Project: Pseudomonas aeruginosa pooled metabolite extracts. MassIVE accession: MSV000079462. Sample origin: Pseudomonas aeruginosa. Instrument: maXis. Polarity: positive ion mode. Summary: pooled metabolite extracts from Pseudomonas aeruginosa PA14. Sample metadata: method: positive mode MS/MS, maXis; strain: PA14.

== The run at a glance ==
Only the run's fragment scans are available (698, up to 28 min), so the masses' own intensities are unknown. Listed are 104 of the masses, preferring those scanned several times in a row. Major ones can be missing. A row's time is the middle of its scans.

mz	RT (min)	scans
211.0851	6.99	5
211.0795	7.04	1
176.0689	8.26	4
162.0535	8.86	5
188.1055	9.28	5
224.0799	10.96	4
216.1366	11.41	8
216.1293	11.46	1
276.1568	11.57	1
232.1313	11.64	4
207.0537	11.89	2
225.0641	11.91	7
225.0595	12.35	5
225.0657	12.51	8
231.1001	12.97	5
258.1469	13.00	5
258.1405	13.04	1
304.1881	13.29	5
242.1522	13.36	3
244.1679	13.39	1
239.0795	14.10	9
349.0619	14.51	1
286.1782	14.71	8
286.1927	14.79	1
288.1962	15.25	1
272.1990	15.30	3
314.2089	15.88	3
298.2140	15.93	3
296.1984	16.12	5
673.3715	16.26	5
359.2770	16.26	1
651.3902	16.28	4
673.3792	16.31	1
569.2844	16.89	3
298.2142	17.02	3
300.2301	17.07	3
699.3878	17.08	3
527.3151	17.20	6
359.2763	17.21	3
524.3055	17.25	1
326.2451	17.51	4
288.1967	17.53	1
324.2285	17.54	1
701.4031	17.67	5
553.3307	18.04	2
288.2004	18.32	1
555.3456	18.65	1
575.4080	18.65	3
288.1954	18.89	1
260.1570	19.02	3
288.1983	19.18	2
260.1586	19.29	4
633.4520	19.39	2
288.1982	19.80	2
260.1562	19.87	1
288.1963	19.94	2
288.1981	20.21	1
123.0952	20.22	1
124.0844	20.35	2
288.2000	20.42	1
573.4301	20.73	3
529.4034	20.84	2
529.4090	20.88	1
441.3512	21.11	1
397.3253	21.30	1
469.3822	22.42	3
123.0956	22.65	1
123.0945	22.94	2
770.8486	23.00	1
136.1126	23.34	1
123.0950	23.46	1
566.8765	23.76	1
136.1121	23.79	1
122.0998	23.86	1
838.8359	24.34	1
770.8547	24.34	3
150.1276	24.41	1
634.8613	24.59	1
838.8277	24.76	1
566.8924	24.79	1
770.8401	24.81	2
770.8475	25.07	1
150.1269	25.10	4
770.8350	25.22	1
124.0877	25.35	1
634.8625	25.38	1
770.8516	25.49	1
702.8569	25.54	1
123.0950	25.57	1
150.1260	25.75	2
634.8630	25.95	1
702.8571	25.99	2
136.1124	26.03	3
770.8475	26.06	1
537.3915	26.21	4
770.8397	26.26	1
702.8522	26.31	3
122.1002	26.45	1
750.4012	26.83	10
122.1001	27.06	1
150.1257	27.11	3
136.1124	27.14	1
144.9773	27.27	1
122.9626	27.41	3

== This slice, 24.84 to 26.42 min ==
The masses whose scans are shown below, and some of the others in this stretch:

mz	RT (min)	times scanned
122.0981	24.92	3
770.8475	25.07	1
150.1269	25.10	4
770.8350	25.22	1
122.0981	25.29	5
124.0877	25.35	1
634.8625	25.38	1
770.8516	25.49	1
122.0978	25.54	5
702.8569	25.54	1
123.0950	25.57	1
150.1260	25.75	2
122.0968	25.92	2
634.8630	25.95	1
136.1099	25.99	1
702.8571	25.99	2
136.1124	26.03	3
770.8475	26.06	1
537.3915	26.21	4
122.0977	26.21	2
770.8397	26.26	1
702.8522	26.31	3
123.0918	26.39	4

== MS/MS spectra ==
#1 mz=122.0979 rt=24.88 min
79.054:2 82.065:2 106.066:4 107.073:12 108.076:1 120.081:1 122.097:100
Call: Likely formula C8H11N ([M+H]+, ion C8H12N+). Likely class: Pyridines and derivatives.
Peak assignments:
  122.097: C8H12N+ precursor
  106.066: C7H8N+ (CH4 lost)
  82.065: C5H8N+ (C3H4 lost)
  79.054: C6H7+ (C2H5N lost)
Ranked candidates for C8H11N [M+H]+:
  2,4,6-Trimethylpyridine, Cc1cc(C)nc(C)c1 (0.34)
  2,3,6-trimethylpyridine, Cc1ccc(C)c(C)n1 (0.03)
  other (0.63)

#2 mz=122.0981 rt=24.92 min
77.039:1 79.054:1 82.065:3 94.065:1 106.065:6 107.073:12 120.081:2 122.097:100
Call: Likely formula C8H11N ([M+H]+, ion C8H12N+). Likely class: Pyridines and derivatives.
Peak assignments:
  122.097: C8H12N+ precursor
  106.065: C7H8N+ (CH4 lost)
  94.065: C6H8N+ (C2H4 lost)
  82.065: C5H8N+ (C3H4 lost)
  79.054: C6H7+ (C2H5N lost)
  77.039: C6H5+ (C2H7N lost)
Ranked candidates for C8H11N [M+H]+:
  2,4,6-Trimethylpyridine, Cc1cc(C)nc(C)c1 (0.34)
  2,3,6-trimethylpyridine, Cc1ccc(C)c(C)n1 (0.03)
  other (0.63)

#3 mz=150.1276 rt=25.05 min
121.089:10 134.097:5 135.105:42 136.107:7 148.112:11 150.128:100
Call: Composition C10H16N+; not identified further.
Peak assignments:
  150.128: C10H16N+ precursor
  134.097: C9H12N+ (CH4 lost)

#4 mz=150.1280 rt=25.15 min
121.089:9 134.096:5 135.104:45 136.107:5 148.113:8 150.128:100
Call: Composition C10H16N+; not identified further.
Peak assignments:
  150.128: C10H16N+ precursor
  134.096: C9H12N+ (CH4 lost)

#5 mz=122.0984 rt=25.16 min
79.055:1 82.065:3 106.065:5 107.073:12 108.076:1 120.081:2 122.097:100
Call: Likely formula C8H11N ([M+H]+, ion C8H12N+). Likely class: Pyridines and derivatives.
Peak assignments:
  122.097: C8H12N+ precursor
  106.065: C7H8N+ (CH4 lost)
  82.065: C5H8N+ (C3H4 lost)
  79.055: C6H7+ (C2H5N lost)
Ranked candidates for C8H11N [M+H]+:
  2,4,6-Trimethylpyridine, Cc1cc(C)nc(C)c1 (0.34)
  2,3,6-trimethylpyridine, Cc1ccc(C)c(C)n1 (0.03)
  other (0.63)

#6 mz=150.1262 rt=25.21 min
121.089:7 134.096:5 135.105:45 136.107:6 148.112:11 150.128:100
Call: Composition C10H16N+; not identified further.
Peak assignments:
  150.128: C10H16N+ precursor
  134.096: C9H12N+ (CH4 lost)

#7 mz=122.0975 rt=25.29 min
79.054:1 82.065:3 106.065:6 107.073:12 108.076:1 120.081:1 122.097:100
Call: Likely formula C8H11N ([M+H]+, ion C8H12N+). Likely class: Pyridines and derivatives.
Peak assignments:
  122.097: C8H12N+ precursor
  106.065: C7H8N+ (CH4 lost)
  82.065: C5H8N+ (C3H4 lost)
  79.054: C6H7+ (C2H5N lost)
Ranked candidates for C8H11N [M+H]+:
  2,4,6-Trimethylpyridine, Cc1cc(C)nc(C)c1 (0.34)
  2,3,6-trimethylpyridine, Cc1ccc(C)c(C)n1 (0.03)
  other (0.63)

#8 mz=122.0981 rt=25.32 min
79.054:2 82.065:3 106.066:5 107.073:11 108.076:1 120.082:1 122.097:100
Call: Likely formula C8H11N ([M+H]+, ion C8H12N+). Likely class: Pyridines and derivatives.
Peak assignments:
  122.097: C8H12N+ precursor
  106.066: C7H8N+ (CH4 lost)
  82.065: C5H8N+ (C3H4 lost)
  79.054: C6H7+ (C2H5N lost)
Ranked candidates for C8H11N [M+H]+:
  2,4,6-Trimethylpyridine, Cc1cc(C)nc(C)c1 (0.34)
  2,3,6-trimethylpyridine, Cc1ccc(C)c(C)n1 (0.03)
  other (0.63)

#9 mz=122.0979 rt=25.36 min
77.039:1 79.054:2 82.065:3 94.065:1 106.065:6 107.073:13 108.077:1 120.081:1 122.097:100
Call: Likely formula C8H11N ([M+H]+, ion C8H12N+). Likely class: Pyridines and derivatives.
Peak assignments:
  122.097: C8H12N+ precursor
  106.065: C7H8N+ (CH4 lost)
  94.065: C6H8N+ (C2H4 lost)
  82.065: C5H8N+ (C3H4 lost)
  79.054: C6H7+ (C2H5N lost)
  77.039: C6H5+ (C2H7N lost)
Ranked candidates for C8H11N [M+H]+:
  2,4,6-Trimethylpyridine, Cc1cc(C)nc(C)c1 (0.34)
  2,3,6-trimethylpyridine, Cc1ccc(C)c(C)n1 (0.03)
  other (0.63)

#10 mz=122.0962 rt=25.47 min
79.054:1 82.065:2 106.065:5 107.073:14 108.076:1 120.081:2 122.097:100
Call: Likely formula C8H11N ([M+H]+, ion C8H12N+). Likely class: Pyridines and derivatives.
Peak assignments:
  122.097: C8H12N+ precursor
  106.065: C7H8N+ (CH4 lost)
  82.065: C5H8N+ (C3H4 lost)
  79.054: C6H7+ (C2H5N lost)
Ranked candidates for C8H11N [M+H]+:
  2,4,6-Trimethylpyridine, Cc1cc(C)nc(C)c1 (0.34)
  2,3,6-trimethylpyridine, Cc1ccc(C)c(C)n1 (0.03)
  other (0.63)

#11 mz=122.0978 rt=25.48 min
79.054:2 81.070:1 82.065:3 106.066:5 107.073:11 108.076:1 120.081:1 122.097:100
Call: Likely formula C8H11N ([M+H]+, ion C8H12N+). Likely class: Pyridines and derivatives.
Peak assignments:
  122.097: C8H12N+ precursor
  106.066: C7H8N+ (CH4 lost)
  82.065: C5H8N+ (C3H4 lost)
  81.070: C6H9+ (C2H3N lost)
  79.054: C6H7+ (C2H5N lost)
Ranked candidates for C8H11N [M+H]+:
  2,4,6-Trimethylpyridine, Cc1cc(C)nc(C)c1 (0.34)
  2,3,6-trimethylpyridine, Cc1ccc(C)c(C)n1 (0.03)
  other (0.63)

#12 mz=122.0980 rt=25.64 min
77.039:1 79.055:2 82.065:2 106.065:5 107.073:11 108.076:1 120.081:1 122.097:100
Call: Likely formula C8H11N ([M+H]+, ion C8H12N+). Likely class: Pyridines and derivatives.
Peak assignments:
  122.097: C8H12N+ precursor
  106.065: C7H8N+ (CH4 lost)
  82.065: C5H8N+ (C3H4 lost)
  79.055: C6H7+ (C2H5N lost)
  77.039: C6H5+ (C2H7N lost)
Ranked candidates for C8H11N [M+H]+:
  2,4,6-Trimethylpyridine, Cc1cc(C)nc(C)c1 (0.34)
  2,3,6-trimethylpyridine, Cc1ccc(C)c(C)n1 (0.03)
  other (0.63)

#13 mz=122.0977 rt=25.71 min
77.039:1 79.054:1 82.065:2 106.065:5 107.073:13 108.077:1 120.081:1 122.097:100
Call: Likely formula C8H11N ([M+H]+, ion C8H12N+). Likely class: Pyridines and derivatives.
Peak assignments:
  122.097: C8H12N+ precursor
  106.065: C7H8N+ (CH4 lost)
  82.065: C5H8N+ (C3H4 lost)
  79.054: C6H7+ (C2H5N lost)
  77.039: C6H5+ (C2H7N lost)
Ranked candidates for C8H11N [M+H]+:
  2,4,6-Trimethylpyridine, Cc1cc(C)nc(C)c1 (0.34)
  2,3,6-trimethylpyridine, Cc1ccc(C)c(C)n1 (0.03)
  other (0.63)

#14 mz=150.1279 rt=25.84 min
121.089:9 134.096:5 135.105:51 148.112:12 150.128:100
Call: Composition C10H16N+; not identified further.
Peak assignments:
  150.128: C10H16N+ precursor
  134.096: C9H12N+ (CH4 lost)

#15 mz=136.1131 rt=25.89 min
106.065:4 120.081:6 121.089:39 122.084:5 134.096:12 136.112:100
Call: Composition C9H14N+; not identified further. Likely class: Pyridines and derivatives.
Peak assignments:
  136.112: C9H14N+ precursor
  120.081: C8H10N+ (CH4 lost)
  106.065: C7H8N+ (C2H6 lost)

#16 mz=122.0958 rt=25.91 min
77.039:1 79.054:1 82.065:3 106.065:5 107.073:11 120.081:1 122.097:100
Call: Likely formula C8H11N ([M+H]+, ion C8H12N+). Likely class: Pyridines and derivatives.
Peak assignments:
  122.097: C8H12N+ precursor
  106.065: C7H8N+ (CH4 lost)
  82.065: C5H8N+ (C3H4 lost)
  79.054: C6H7+ (C2H5N lost)
  77.039: C6H5+ (C2H7N lost)
Ranked candidates for C8H11N [M+H]+:
  2,4,6-Trimethylpyridine, Cc1cc(C)nc(C)c1 (0.34)
  2,3,6-trimethylpyridine, Cc1ccc(C)c(C)n1 (0.03)
  other (0.63)

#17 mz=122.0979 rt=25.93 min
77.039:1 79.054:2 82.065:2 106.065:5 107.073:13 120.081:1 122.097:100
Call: Likely formula C8H11N ([M+H]+, ion C8H12N+). Likely class: Pyridines and derivatives.
Peak assignments:
  122.097: C8H12N+ precursor
  106.065: C7H8N+ (CH4 lost)
  82.065: C5H8N+ (C3H4 lost)
  79.054: C6H7+ (C2H5N lost)
  77.039: C6H5+ (C2H7N lost)
Ranked candidates for C8H11N [M+H]+:
  2,4,6-Trimethylpyridine, Cc1cc(C)nc(C)c1 (0.34)
  2,3,6-trimethylpyridine, Cc1ccc(C)c(C)n1 (0.03)
  other (0.63)

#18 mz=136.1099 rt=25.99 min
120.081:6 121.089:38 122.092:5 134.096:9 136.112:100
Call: Composition C9H14N+; not identified further.
Peak assignments:
  136.112: C9H14N+ precursor
  120.081: C8H10N+ (CH4 lost)

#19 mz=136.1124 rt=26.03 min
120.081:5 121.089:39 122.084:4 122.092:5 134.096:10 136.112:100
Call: Composition C9H14N+; not identified further. Likely class: Pyridines and derivatives.
Peak assignments:
  136.112: C9H14N+ precursor
  120.081: C8H10N+ (CH4 lost)

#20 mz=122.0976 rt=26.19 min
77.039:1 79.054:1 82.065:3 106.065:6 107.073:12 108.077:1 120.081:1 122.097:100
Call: Likely formula C8H11N ([M+H]+, ion C8H12N+). Likely class: Pyridines and derivatives.
Peak assignments:
  122.097: C8H12N+ precursor
  106.065: C7H8N+ (CH4 lost)
  82.065: C5H8N+ (C3H4 lost)
  79.054: C6H7+ (C2H5N lost)
  77.039: C6H5+ (C2H7N lost)
Ranked candidates for C8H11N [M+H]+:
  2,4,6-Trimethylpyridine, Cc1cc(C)nc(C)c1 (0.34)
  2,3,6-trimethylpyridine, Cc1ccc(C)c(C)n1 (0.03)
  other (0.63)

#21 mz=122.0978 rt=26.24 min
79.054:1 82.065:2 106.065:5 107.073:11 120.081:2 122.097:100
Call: Likely formula C8H11N ([M+H]+, ion C8H12N+). Likely class: Pyridines and derivatives.
Peak assignments:
  122.097: C8H12N+ precursor
  106.065: C7H8N+ (CH4 lost)
  82.065: C5H8N+ (C3H4 lost)
  79.054: C6H7+ (C2H5N lost)
Ranked candidates for C8H11N [M+H]+:
  2,4,6-Trimethylpyridine, Cc1cc(C)nc(C)c1 (0.34)
  2,3,6-trimethylpyridine, Cc1ccc(C)c(C)n1 (0.03)
  other (0.63)

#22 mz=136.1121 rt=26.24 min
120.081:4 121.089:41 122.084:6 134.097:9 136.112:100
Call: Composition C9H14N+; not identified further. Likely class: Pyridines and derivatives.
Peak assignments:
  136.112: C9H14N+ precursor
  120.081: C8H10N+ (CH4 lost)

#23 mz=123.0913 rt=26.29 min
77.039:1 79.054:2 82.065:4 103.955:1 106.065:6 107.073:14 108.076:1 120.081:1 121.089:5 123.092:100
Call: Composition C7H11N2+; not identified further.
Peak assignments:
  106.065: C7H8N+ (NH3 lost)
  82.065: C5H8N+ (C2H3N lost)
  79.054: C6H7+ (CH4N2 lost)
  77.039: C6H5+ (CH6N2 lost)

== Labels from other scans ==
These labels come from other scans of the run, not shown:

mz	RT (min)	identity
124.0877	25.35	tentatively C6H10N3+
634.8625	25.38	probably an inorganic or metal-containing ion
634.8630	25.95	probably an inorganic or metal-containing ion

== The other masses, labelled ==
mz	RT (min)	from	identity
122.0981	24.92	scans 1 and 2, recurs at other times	probably C8H11N [M+H]+ (perhaps background, or a peak's tail)
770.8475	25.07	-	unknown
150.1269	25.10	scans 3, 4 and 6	C10H16N+
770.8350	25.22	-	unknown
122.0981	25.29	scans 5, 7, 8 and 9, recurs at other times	probably C8H11N [M+H]+ (perhaps background, or a peak's tail)
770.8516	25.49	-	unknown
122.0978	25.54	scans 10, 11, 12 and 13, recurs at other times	probably C8H11N [M+H]+ (perhaps background, or a peak's tail)
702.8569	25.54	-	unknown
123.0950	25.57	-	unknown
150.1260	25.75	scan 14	C10H16N+
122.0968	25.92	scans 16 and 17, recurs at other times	probably C8H11N [M+H]+ (perhaps background, or a peak's tail)
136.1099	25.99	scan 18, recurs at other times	C9H14N+ (perhaps background, or a peak's tail)
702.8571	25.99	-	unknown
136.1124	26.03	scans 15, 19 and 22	C9H14N+
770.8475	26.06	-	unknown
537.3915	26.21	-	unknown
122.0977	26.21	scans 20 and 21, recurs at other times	probably C8H11N [M+H]+ (perhaps background, or a peak's tail)
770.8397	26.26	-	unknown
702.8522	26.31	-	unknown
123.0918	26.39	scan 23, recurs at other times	C7H11N2+ (perhaps background, or a peak's tail)